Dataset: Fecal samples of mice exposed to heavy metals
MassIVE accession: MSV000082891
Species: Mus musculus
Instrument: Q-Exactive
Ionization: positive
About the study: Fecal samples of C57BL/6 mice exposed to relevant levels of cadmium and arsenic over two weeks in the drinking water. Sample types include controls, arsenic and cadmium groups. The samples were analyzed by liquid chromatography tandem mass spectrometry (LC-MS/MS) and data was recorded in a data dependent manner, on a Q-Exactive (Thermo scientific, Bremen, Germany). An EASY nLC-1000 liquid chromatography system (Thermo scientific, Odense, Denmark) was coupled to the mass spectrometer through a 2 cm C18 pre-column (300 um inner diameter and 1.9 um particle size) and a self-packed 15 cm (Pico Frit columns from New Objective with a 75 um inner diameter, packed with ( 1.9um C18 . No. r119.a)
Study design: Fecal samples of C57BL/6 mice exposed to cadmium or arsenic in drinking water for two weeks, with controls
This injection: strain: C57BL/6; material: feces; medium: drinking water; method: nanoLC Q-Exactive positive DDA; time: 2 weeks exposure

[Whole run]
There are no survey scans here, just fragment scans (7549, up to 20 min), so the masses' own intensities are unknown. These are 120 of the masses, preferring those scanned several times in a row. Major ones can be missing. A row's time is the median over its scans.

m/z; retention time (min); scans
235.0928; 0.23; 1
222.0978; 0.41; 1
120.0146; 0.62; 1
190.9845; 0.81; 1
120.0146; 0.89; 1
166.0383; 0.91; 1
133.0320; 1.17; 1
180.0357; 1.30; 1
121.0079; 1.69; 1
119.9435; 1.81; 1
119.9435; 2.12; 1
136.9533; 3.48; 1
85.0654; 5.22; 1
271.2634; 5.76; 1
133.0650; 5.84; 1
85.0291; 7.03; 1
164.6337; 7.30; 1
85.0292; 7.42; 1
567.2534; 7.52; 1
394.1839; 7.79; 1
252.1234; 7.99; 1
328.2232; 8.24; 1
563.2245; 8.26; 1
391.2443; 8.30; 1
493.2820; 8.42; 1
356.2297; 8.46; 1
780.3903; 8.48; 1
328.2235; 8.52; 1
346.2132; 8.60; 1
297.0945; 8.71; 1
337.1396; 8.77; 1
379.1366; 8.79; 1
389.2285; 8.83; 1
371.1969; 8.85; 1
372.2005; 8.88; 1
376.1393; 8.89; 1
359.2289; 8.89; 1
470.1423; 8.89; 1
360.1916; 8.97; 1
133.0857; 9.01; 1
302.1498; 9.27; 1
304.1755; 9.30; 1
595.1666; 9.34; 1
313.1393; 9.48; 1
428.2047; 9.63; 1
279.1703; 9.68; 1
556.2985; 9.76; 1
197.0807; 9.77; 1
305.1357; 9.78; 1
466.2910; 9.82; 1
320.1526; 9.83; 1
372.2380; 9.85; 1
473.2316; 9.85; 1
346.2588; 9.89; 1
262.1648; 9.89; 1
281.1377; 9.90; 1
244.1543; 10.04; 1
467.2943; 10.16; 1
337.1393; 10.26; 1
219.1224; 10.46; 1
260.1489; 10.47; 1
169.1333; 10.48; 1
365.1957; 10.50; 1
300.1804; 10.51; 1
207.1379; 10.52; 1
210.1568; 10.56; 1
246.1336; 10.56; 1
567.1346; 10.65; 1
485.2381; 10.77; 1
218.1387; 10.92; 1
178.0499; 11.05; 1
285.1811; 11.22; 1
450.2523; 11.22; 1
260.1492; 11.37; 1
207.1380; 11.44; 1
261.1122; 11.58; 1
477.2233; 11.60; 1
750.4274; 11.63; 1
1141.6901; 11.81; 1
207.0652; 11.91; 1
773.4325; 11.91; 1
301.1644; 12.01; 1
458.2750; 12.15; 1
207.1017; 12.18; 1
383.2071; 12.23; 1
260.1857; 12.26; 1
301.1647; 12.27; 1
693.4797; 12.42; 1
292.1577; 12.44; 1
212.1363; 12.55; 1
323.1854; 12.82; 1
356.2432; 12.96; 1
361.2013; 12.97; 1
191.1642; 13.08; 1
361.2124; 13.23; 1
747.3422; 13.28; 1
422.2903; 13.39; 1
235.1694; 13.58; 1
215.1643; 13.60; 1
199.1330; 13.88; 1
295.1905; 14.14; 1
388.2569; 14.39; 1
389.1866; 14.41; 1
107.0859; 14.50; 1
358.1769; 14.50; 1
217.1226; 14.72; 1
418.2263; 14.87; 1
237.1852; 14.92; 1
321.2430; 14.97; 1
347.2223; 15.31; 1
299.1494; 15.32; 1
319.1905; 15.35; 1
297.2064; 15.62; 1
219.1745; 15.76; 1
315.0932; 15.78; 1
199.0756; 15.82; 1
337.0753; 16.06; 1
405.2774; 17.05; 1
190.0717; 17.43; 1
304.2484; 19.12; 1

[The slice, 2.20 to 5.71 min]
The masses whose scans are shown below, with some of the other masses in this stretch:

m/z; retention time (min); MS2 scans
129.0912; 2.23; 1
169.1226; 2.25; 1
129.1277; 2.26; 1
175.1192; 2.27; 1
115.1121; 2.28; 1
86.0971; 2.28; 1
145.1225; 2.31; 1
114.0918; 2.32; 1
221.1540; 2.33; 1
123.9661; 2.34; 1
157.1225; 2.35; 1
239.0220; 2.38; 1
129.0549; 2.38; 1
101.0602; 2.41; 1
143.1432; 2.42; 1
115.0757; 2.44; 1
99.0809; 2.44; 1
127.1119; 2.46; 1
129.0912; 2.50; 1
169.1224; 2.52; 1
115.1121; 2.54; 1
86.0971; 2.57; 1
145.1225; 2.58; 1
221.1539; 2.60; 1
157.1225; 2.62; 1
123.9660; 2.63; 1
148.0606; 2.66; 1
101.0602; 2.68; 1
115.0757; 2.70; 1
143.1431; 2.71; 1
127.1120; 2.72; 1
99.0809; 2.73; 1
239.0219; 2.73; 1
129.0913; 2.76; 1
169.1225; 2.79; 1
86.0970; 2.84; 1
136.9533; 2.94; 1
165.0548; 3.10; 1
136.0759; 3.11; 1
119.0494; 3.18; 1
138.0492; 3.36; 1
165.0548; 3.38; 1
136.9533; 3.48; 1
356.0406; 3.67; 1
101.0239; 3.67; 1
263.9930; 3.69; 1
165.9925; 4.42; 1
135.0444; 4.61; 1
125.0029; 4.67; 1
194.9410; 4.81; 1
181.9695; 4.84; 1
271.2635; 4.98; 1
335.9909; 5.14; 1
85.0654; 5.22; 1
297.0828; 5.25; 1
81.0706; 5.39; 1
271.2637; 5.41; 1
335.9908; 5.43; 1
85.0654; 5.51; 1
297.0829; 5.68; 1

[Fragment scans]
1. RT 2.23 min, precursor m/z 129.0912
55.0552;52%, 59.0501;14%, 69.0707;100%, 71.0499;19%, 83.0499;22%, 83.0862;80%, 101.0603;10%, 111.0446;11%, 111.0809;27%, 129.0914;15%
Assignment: Likely formula C7H12O2 ([M+H]+, ion C7H13O2+).
Peaks: 55.0552: C4H7+ (loss of C3H6O2); 59.0501: C3H7O+ (loss of C4H6O); 69.0707: C5H9+ (loss of C2H4O2); 71.0499: C4H7O+ (loss of C3H6O); 83.0499: C5H7O+ (loss of C2H6O); 83.0862: C6H11+ (loss of CH2O2); 101.0603: C5H9O2+ (loss of C2H4); 111.0809: C7H11O+ (loss of H2O); 129.0914: C7H13O2+ (precursor)

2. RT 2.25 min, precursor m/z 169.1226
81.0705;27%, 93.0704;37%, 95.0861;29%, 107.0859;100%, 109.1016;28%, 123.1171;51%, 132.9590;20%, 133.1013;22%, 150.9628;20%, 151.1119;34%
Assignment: Likely formula C10H16O2 ([M+H]+, ion C10H17O2+).
Peaks: 81.0705: C6H9+ (loss of C4H8O2); 93.0704: C7H9+ (loss of C3H8O2); 95.0861: C7H11+ (loss of C3H6O2); 107.0859: C8H11+ (loss of C2H6O2); 109.1016: C8H13+ (loss of C2H4O2); 123.1171: C9H15+ (loss of CH2O2); 133.1013: C10H13+ (loss of 2 H2O); 151.1119: C10H15O+ (loss of H2O)

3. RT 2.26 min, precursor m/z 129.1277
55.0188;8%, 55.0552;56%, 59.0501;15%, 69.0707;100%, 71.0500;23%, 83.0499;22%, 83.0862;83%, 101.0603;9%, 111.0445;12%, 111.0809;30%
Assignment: Likely formula C8H16O ([M+H]+, ion C8H17O+).
Peaks: 55.0552: C4H7+ (loss of C4H10O); 59.0501: C3H7O+ (loss of C5H10); 69.0707: C5H9+ (loss of C3H8O); 71.0500: C4H7O+ (loss of C4H10); 83.0862: C6H11+ (loss of C2H6O)
Ranked candidates for C8H16O [M+H]+: 0.11 1-Octen-3-ol, C=CC(O)CCCCC; 0.03 3,4-dimethylhexanal, CCC(C)C(C)CC=O; 0.86 other

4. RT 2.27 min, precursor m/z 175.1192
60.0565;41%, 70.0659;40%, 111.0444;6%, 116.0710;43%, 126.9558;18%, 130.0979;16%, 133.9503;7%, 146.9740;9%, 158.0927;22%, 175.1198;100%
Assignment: Tentative: Arginine (C6H14N4O2, [M+H]+), N=C(N)NCCCC(N)C(=O)O, or a close isomer.
Peaks: 70.0659: C4H8N+; 116.0710: C5H10NO2+ (loss of CH5N3); 130.0979: C5H12N3O+ (loss of CH3NO); 158.0927: C6H12N3O2+ (loss of NH3); 175.1198: C6H15N4O2+ (precursor)

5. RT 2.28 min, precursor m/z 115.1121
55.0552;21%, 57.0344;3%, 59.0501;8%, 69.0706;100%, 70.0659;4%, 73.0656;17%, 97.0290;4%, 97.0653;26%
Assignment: Likely formula C7H14O ([M+H]+, ion C7H15O+).
Peaks: 55.0552: C4H7+ (loss of C3H8O); 59.0501: C3H7O+ (loss of C4H8); 69.0706: C5H9+ (loss of C2H6O); 73.0656: C4H9O+ (loss of C3H6)

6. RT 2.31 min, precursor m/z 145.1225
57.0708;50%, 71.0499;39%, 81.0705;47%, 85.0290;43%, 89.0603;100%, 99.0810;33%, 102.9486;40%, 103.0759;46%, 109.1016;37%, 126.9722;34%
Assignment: Ion formula C8H17O2+; adduct and structure open.
Peaks: 57.0708: C4H9+ (loss of C4H8O2); 71.0499: C4H7O+ (loss of C4H10O); 81.0705: C6H9+; 99.0810: C6H11O+ (loss of C2H6O); 103.0759: C5H11O2+ (loss of C3H6); 109.1016: C8H13+ (loss of 2 H2O)
Ranked candidates for C8H16O2 [M+H]+: 0.17 octanoate, CCCCCCCC(=O)O; 0.06 Methyl heptanoate, CCCCCCC(=O)OC; 0.03 2-ethyl-5,5-dimethyloxolan-3-ol, CCC1OC(C)(C)CC1O; 0.74 other

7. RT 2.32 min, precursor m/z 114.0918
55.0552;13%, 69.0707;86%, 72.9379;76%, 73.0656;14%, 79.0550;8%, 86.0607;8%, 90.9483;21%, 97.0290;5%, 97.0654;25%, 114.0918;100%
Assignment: Ion formula C6H12NO+; adduct and structure open.
Peaks: 55.0552: C4H7+ (loss of C2H5NO); 69.0707: C5H9+ (loss of CH3NO); 73.0656: C4H9O+ (loss of C2H3N); 79.0550: C6H7+ (loss of H2O + NH3); 86.0607: C4H8NO+ (loss of C2H4); 97.0654: C6H9O+ (loss of NH3); 114.0918: C6H12NO+ (precursor)

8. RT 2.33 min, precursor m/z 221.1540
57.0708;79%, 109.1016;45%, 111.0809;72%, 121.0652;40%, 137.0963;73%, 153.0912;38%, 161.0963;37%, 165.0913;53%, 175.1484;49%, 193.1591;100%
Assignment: Ion formula C14H21O2+; adduct and structure open.
Peaks: 57.0708: C4H9+; 109.1016: C8H13+; 111.0809: C7H11O+; 121.0652: C8H9O+; 137.0963: C9H13O+ (loss of C5H8O); 153.0912: C9H13O2+ (loss of C5H8); 161.0963: C11H13O+ (loss of C3H8O); 165.0913: C10H13O2+ (loss of C4H8); 175.1484: C13H19+ (loss of CH2O2); 193.1591: C13H21O+ (loss of CO)

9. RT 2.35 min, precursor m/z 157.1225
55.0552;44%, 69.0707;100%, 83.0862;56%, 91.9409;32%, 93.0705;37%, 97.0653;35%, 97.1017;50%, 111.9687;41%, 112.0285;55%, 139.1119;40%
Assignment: Likely formula C9H16O2 ([M+H]+, ion C9H17O2+).
Peaks: 55.0552: C4H7+; 69.0707: C5H9+ (loss of C4H8O2); 83.0862: C6H11+ (loss of C3H6O2); 93.0705: C7H9+; 97.0653: C6H9O+ (loss of C3H8O); 97.1017: C7H13+ (loss of C2H4O2); 139.1119: C9H15O+ (loss of H2O)
Ranked candidates for C9H16O2 [M+H]+: 0.06 Hept-trans-2-en-1-yl acetate, CCCCC=CCOC(C)=O; 0.05 hex-2-en-1-yl propanoate, CCCC=CCOC(=O)CC; 0.05 Delta-nonalactone, CCCCC1CCCC(=O)O1; 0.03 Allyl hexanoate, C=CCOC(=O)CCCCC; 0.81 other

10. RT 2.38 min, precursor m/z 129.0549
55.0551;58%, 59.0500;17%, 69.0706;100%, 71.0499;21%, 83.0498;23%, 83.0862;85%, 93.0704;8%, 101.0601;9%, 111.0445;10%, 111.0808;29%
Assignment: Ion formula C6H9O3+; adduct and structure open. May be an in-source fragment.
Peaks: 55.0551: C4H7+ (loss of C2H2O3); 59.0500: C3H7O+ (loss of C3H2O2); 71.0499: C4H7O+ (loss of C2H2O2); 83.0498: C5H7O+ (loss of CH2O2); 101.0601: C5H9O2+ (loss of CO); 111.0445: C6H7O2+ (loss of H2O)

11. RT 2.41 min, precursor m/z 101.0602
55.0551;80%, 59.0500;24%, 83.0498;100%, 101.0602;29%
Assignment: Ion formula C5H9O2+; adduct and structure open. Likely class: Lactones.
Peaks: 55.0551: C4H7+ (loss of CH2O2); 59.0500: C3H7O+ (loss of C2H2O); 83.0498: C5H7O+ (loss of H2O); 101.0602: C5H9O2+ (precursor)

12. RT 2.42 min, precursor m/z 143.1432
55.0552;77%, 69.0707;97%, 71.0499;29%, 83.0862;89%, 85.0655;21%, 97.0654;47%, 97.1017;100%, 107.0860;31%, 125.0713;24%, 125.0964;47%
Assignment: Likely formula C9H18O ([M+H]+, ion C9H19O+).
Peaks: 55.0552: C4H7+ (loss of C5H12O); 69.0707: C5H9+ (loss of C4H10O); 71.0499: C4H7O+ (loss of C5H12); 83.0862: C6H11+ (loss of C3H8O); 85.0655: C5H9O+ (loss of C4H10); 97.1017: C7H13+ (loss of C2H6O)

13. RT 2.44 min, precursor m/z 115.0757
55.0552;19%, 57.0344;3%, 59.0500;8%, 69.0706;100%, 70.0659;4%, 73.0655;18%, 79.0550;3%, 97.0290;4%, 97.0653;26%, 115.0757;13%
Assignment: Likely formula C6H10O2 ([M+H]+, ion C6H11O2+).
Peaks: 55.0552: C4H7+ (loss of C2H4O2); 59.0500: C3H7O+ (loss of C3H4O); 69.0706: C5H9+ (loss of CH2O2); 73.0655: C4H9O+ (loss of C2H2O); 97.0653: C6H9O+ (loss of H2O); 115.0757: C6H11O2+ (precursor)

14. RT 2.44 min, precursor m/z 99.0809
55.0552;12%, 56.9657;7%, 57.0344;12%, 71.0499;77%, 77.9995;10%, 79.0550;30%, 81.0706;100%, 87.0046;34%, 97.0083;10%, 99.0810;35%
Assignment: Ion formula C6H11O+; adduct and structure open.
Peaks: 55.0552: C4H7+ (loss of C2H4O); 57.0344: C3H5O+ (loss of C3H6); 71.0499: C4H7O+ (loss of C2H4); 81.0706: C6H9+ (loss of H2O); 99.0810: C6H11O+ (precursor)

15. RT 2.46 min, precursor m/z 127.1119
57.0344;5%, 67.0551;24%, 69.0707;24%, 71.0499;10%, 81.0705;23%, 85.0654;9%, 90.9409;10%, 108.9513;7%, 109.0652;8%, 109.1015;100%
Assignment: Likely formula C8H14O ([M+H]+, ion C8H15O+).
Peaks: 57.0344: C3H5O+ (loss of C5H10); 67.0551: C5H7+ (loss of C3H8O); 69.0707: C5H9+ (loss of C3H6O); 71.0499: C4H7O+ (loss of C4H8); 81.0705: C6H9+ (loss of C2H6O); 85.0654: C5H9O+ (loss of C3H6); 109.1015: C8H13+ (loss of H2O)

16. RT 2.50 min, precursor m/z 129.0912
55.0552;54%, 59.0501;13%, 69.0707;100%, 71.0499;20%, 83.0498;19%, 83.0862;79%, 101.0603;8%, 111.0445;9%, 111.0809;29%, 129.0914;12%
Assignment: Likely formula C7H12O2 ([M+H]+, ion C7H13O2+).
Peaks: 55.0552: C4H7+ (loss of C3H6O2); 59.0501: C3H7O+ (loss of C4H6O); 69.0707: C5H9+ (loss of C2H4O2); 71.0499: C4H7O+ (loss of C3H6O); 83.0498: C5H7O+ (loss of C2H6O); 83.0862: C6H11+ (loss of CH2O2); 101.0603: C5H9O2+ (loss of C2H4); 111.0809: C7H11O+ (loss of H2O); 129.0914: C7H13O2+ (precursor)

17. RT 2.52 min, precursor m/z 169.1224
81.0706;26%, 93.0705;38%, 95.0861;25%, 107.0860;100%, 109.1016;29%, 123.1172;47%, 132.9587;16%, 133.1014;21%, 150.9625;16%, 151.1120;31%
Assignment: Likely formula C10H16O2 ([M+H]+, ion C10H17O2+).
Peaks: 81.0706: C6H9+ (loss of C4H8O2); 93.0705: C7H9+ (loss of C3H8O2); 95.0861: C7H11+ (loss of C3H6O2); 107.0860: C8H11+ (loss of C2H6O2); 109.1016: C8H13+ (loss of C2H4O2); 123.1172: C9H15+ (loss of CH2O2); 133.1014: C10H13+ (loss of 2 H2O); 151.1120: C10H15O+ (loss of H2O)

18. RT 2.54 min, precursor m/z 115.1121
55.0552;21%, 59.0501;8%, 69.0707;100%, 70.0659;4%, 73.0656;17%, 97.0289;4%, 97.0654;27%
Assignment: Likely formula C7H14O ([M+H]+, ion C7H15O+).
Peaks: 55.0552: C4H7+ (loss of C3H8O); 59.0501: C3H7O+ (loss of C4H8); 69.0707: C5H9+ (loss of C2H6O); 73.0656: C4H9O+ (loss of C3H6)

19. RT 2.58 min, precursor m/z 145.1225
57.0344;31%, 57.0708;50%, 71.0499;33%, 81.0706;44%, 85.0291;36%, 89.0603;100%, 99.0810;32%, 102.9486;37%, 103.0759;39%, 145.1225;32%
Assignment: Likely formula C8H16O2 ([M+H]+, ion C8H17O2+).
Peaks: 57.0344: C3H5O+ (loss of C5H12O); 57.0708: C4H9+ (loss of C4H8O2); 71.0499: C4H7O+ (loss of C4H10O); 81.0706: C6H9+; 99.0810: C6H11O+ (loss of C2H6O); 103.0759: C5H11O2+ (loss of C3H6); 145.1225: C8H17O2+ (precursor)
Ranked candidates for C8H16O2 [M+H]+: 0.25 octanoate, CCCCCCCC(=O)O; 0.05 5-Methylheptanoic acid, CCC(C)CCCC(=O)O; 0.70 other

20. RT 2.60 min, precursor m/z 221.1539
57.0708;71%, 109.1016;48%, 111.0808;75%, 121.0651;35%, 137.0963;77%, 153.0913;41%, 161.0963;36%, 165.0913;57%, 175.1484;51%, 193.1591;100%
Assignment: Ion formula C14H21O2+; adduct and structure open.
Peaks: 57.0708: C4H9+; 109.1016: C8H13+; 111.0808: C7H11O+; 121.0651: C8H9O+; 137.0963: C9H13O+ (loss of C5H8O); 153.0913: C9H13O2+ (loss of C5H8); 161.0963: C11H13O+ (loss of C3H8O); 165.0913: C10H13O2+ (loss of C4H8); 175.1484: C13H19+ (loss of CH2O2); 193.1591: C13H21O+ (loss of CO)

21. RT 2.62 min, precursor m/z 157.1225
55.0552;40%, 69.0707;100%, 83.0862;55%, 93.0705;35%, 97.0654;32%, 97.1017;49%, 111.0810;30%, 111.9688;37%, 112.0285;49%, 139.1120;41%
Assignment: Likely formula C9H16O2 ([M+H]+, ion C9H17O2+).
Peaks: 55.0552: C4H7+; 69.0707: C5H9+ (loss of C4H8O2); 83.0862: C6H11+ (loss of C3H6O2); 93.0705: C7H9+; 97.0654: C6H9O+ (loss of C3H8O); 97.1017: C7H13+ (loss of C2H4O2); 111.0810: C7H11O+ (loss of C2H6O); 139.1120: C9H15O+ (loss of H2O)
Ranked candidates for C9H16O2 [M+H]+: 0.06 Hept-trans-2-en-1-yl acetate, CCCCC=CCOC(C)=O; 0.05 hex-2-en-1-yl propanoate, CCCC=CCOC(=O)CC; 0.05 Delta-nonalactone, CCCCC1CCCC(=O)O1; 0.03 Allyl hexanoate, C=CCOC(=O)CCCCC; 0.81 other

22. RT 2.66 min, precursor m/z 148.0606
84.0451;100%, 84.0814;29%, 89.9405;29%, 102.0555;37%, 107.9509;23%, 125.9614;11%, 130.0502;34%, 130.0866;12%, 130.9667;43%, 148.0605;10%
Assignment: Best structure, with high confidence: glutamic acid, NC(CCC(=O)O)C(=O)O (C5H9NO4, [M+H]+).
Peaks: 84.0451: C4H6NO+ (loss of CH2O2 + H2O); 102.0555: C4H8NO2+ (loss of CH2O2); 130.0502: C5H8NO3+ (loss of H2O); 148.0605: C5H10NO4+ (precursor)
Ranked candidates for C5H9NO4 [M+H]+: 0.93 glutamic acid, NC(CCC(=O)O)C(=O)O; 0.07 other

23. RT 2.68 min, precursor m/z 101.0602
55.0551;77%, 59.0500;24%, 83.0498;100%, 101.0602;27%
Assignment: Likely formula C5H8O2 ([M+H]+, ion C5H9O2+).
Peaks: 55.0551: C4H7+ (loss of CH2O2); 59.0500: C3H7O+ (loss of C2H2O); 83.0498: C5H7O+ (loss of H2O); 101.0602: C5H9O2+ (precursor)
Ranked candidates for C5H8O2 [M+H]+: 0.47 5-valerolactone, O=C1CCCCO1; 0.09 pent-2-enoic acid, CCC=CC(=O)O; 0.05 4-ethyloxetan-2-one, CCC1CC(=O)O1; 0.39 other

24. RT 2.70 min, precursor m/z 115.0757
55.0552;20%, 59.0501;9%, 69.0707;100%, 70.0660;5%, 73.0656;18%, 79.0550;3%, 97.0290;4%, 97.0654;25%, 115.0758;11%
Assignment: Likely formula C6H10O2 ([M+H]+, ion C6H11O2+).
Peaks: 55.0552: C4H7+ (loss of C2H4O2); 59.0501: C3H7O+ (loss of C3H4O); 69.0707: C5H9+ (loss of CH2O2); 73.0656: C4H9O+ (loss of C2H2O); 97.0654: C6H9O+ (loss of H2O); 115.0758: C6H11O2+ (precursor)

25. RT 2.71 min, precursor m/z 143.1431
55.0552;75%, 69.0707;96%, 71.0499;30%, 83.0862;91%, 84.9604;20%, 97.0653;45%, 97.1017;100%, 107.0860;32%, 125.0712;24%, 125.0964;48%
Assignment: Likely formula C9H18O ([M+H]+, ion C9H19O+).
Peaks: 55.0552: C4H7+ (loss of C5H12O); 69.0707: C5H9+ (loss of C4H10O); 71.0499: C4H7O+ (loss of C5H12); 83.0862: C6H11+ (loss of C3H8O); 97.1017: C7H13+ (loss of C2H6O)

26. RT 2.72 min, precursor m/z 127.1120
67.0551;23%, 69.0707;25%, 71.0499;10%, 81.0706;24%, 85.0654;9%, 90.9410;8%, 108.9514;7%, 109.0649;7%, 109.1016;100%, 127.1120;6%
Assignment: Likely formula C8H14O ([M+H]+, ion C8H15O+).
Peaks: 67.0551: C5H7+ (loss of C3H8O); 69.0707: C5H9+ (loss of C3H6O); 71.0499: C4H7O+ (loss of C4H8); 81.0706: C6H9+ (loss of C2H6O); 85.0654: C5H9O+ (loss of C3H6); 109.1016: C8H13+ (loss of H2O); 127.1120: C8H15O+ (precursor)

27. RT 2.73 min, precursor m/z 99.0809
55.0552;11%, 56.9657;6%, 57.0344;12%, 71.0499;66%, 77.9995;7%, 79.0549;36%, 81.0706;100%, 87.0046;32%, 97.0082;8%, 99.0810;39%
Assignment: Ion formula C6H11O+; adduct and structure open.
Peaks: 55.0552: C4H7+ (loss of C2H4O); 57.0344: C3H5O+ (loss of C3H6); 71.0499: C4H7O+ (loss of C2H4); 81.0706: C6H9+ (loss of H2O); 99.0810: C6H11O+ (precursor)

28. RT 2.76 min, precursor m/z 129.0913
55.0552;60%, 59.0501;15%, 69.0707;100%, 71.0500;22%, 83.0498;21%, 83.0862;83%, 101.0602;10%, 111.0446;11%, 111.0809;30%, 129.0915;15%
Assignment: Likely formula C7H12O2 ([M+H]+, ion C7H13O2+).
Peaks: 55.0552: C4H7+ (loss of C3H6O2); 59.0501: C3H7O+ (loss of C4H6O); 69.0707: C5H9+ (loss of C2H4O2); 71.0500: C4H7O+ (loss of C3H6O); 83.0498: C5H7O+ (loss of C2H6O); 83.0862: C6H11+ (loss of CH2O2); 101.0602: C5H9O2+ (loss of C2H4); 111.0809: C7H11O+ (loss of H2O); 129.0915: C7H13O2+ (precursor)

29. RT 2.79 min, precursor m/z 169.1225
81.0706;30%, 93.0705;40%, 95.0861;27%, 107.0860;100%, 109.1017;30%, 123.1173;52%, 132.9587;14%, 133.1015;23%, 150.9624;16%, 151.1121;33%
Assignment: Likely formula C10H16O2 ([M+H]+, ion C10H17O2+).
Peaks: 81.0706: C6H9+ (loss of C4H8O2); 93.0705: C7H9+ (loss of C3H8O2); 95.0861: C7H11+ (loss of C3H6O2); 107.0860: C8H11+ (loss of C2H6O2); 109.1017: C8H13+ (loss of C2H4O2); 123.1173: C9H15+ (loss of CH2O2); 133.1015: C10H13+ (loss of 2 H2O); 151.1121: C10H15O+ (loss of H2O)

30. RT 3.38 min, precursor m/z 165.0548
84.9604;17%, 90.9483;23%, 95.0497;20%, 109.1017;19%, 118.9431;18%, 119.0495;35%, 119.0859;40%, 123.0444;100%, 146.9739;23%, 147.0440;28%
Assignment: Ion formula C9H9O3+; adduct and structure open.
Peaks: 95.0497: C6H7O+ (loss of C3H2O2); 119.0495: C8H7O+ (loss of CH2O2); 123.0444: C7H7O2+ (loss of C2H2O); 147.0440: C9H7O2+ (loss of H2O)

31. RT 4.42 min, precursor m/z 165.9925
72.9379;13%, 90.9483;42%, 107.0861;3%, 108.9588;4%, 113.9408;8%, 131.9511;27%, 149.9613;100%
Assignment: Likely inorganic or metal-containing ion.

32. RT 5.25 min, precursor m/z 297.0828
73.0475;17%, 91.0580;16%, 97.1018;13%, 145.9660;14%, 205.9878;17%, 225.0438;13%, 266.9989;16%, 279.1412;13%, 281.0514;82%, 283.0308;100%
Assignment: No formula scored well. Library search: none.

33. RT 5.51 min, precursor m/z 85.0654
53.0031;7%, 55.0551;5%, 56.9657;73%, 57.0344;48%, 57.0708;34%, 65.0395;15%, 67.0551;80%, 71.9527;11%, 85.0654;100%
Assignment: Likely formula C5H8O ([M+H]+, ion C5H9O+).
Peaks: 55.0551: C4H7+ (loss of CH2O); 57.0344: C3H5O+ (loss of C2H4); 57.0708: C4H9+ (loss of CO); 67.0551: C5H7+ (loss of H2O); 85.0654: C5H9O+ (precursor)
Ranked candidates for C5H8O [M+H]+: 0.42 Cyclopentanone, O=C1CCCC1; 0.58 other

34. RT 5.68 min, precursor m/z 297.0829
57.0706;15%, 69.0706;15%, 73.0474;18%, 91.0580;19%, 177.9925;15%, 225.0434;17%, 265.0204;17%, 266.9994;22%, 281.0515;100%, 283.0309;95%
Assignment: Likely iron adduct ion: FeC10H25O4S+.

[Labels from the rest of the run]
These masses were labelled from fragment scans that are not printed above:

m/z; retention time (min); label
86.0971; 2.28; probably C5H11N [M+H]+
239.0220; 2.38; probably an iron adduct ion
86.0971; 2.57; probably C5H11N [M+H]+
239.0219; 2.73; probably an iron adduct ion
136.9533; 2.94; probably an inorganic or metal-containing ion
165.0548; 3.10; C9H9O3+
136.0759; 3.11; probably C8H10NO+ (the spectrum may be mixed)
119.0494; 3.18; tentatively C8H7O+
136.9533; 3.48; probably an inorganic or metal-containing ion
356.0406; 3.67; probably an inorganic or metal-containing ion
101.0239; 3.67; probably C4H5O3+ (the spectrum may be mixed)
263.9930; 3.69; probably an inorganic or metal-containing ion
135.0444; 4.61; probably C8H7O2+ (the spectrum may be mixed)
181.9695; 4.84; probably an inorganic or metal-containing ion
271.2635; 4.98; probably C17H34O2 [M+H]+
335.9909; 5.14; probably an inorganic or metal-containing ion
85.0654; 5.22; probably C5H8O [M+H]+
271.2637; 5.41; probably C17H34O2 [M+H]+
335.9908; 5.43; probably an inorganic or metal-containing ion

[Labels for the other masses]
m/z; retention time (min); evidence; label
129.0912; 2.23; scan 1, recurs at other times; probably C7H12O2 [M+H]+ (perhaps background, or a peak's tail)
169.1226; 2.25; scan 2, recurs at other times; probably C10H16O2 [M+H]+ (perhaps background, or a peak's tail)
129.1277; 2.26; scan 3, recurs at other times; probably C8H16O [M+H]+ (perhaps background, or a peak's tail)
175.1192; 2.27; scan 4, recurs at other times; tentatively Arginine or an isomer, C6H14N4O2 [M+H]+ (perhaps background, or a peak's tail)
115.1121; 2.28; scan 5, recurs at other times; probably C7H14O [M+H]+ (perhaps background, or a peak's tail)
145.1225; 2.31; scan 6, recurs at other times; C8H17O2+ (perhaps background, or a peak's tail)
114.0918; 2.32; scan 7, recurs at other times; C6H12NO+ (perhaps background, or a peak's tail)
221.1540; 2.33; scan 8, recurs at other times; C14H21O2+ (perhaps background, or a peak's tail)
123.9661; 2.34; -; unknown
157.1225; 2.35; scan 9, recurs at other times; probably C9H16O2 [M+H]+ (perhaps background, or a peak's tail)
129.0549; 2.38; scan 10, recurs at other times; C6H9O3+ (perhaps background, or a peak's tail)
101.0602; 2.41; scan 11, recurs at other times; C5H9O2+ (perhaps background, or a peak's tail)
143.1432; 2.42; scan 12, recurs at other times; probably C9H18O [M+H]+ (perhaps background, or a peak's tail)
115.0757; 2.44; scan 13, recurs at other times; probably C6H10O2 [M+H]+ (perhaps background, or a peak's tail)
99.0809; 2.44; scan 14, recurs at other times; C6H11O+ (perhaps background, or a peak's tail)
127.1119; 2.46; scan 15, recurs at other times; probably C8H14O [M+H]+ (perhaps background, or a peak's tail)
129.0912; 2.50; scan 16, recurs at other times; probably C7H12O2 [M+H]+ (perhaps background, or a peak's tail)
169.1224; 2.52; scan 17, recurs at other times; probably C10H16O2 [M+H]+ (perhaps background, or a peak's tail)
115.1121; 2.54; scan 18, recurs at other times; probably C7H14O [M+H]+ (perhaps background, or a peak's tail)
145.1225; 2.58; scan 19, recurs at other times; probably C8H16O2 [M+H]+ (perhaps background, or a peak's tail)
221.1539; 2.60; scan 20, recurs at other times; C14H21O2+ (perhaps background, or a peak's tail)
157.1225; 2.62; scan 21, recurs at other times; probably C9H16O2 [M+H]+ (perhaps background, or a peak's tail)
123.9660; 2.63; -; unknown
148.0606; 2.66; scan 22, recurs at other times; glutamic acid, C5H9NO4 [M+H]+ (perhaps background, or a peak's tail)
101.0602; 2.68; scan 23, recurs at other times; probably C5H8O2 [M+H]+ (perhaps background, or a peak's tail)
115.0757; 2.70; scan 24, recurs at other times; probably C6H10O2 [M+H]+ (perhaps background, or a peak's tail)
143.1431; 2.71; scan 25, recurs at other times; probably C9H18O [M+H]+ (perhaps background, or a peak's tail)
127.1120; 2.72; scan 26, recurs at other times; probably C8H14O [M+H]+ (perhaps background, or a peak's tail)
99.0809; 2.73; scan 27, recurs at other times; C6H11O+ (perhaps background, or a peak's tail)
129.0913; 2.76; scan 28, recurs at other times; probably C7H12O2 [M+H]+ (perhaps background, or a peak's tail)
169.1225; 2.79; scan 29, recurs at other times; probably C10H16O2 [M+H]+ (perhaps background, or a peak's tail)
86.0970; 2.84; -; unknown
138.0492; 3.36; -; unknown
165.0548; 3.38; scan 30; C9H9O3+
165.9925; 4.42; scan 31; probably an inorganic or metal-containing ion
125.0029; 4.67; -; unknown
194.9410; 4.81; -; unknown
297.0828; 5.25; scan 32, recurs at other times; unknown (perhaps background, or a peak's tail)
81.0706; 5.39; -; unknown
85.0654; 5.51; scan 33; probably C5H8O [M+H]+
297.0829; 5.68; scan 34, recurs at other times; probably an iron adduct ion (perhaps background, or a peak's tail)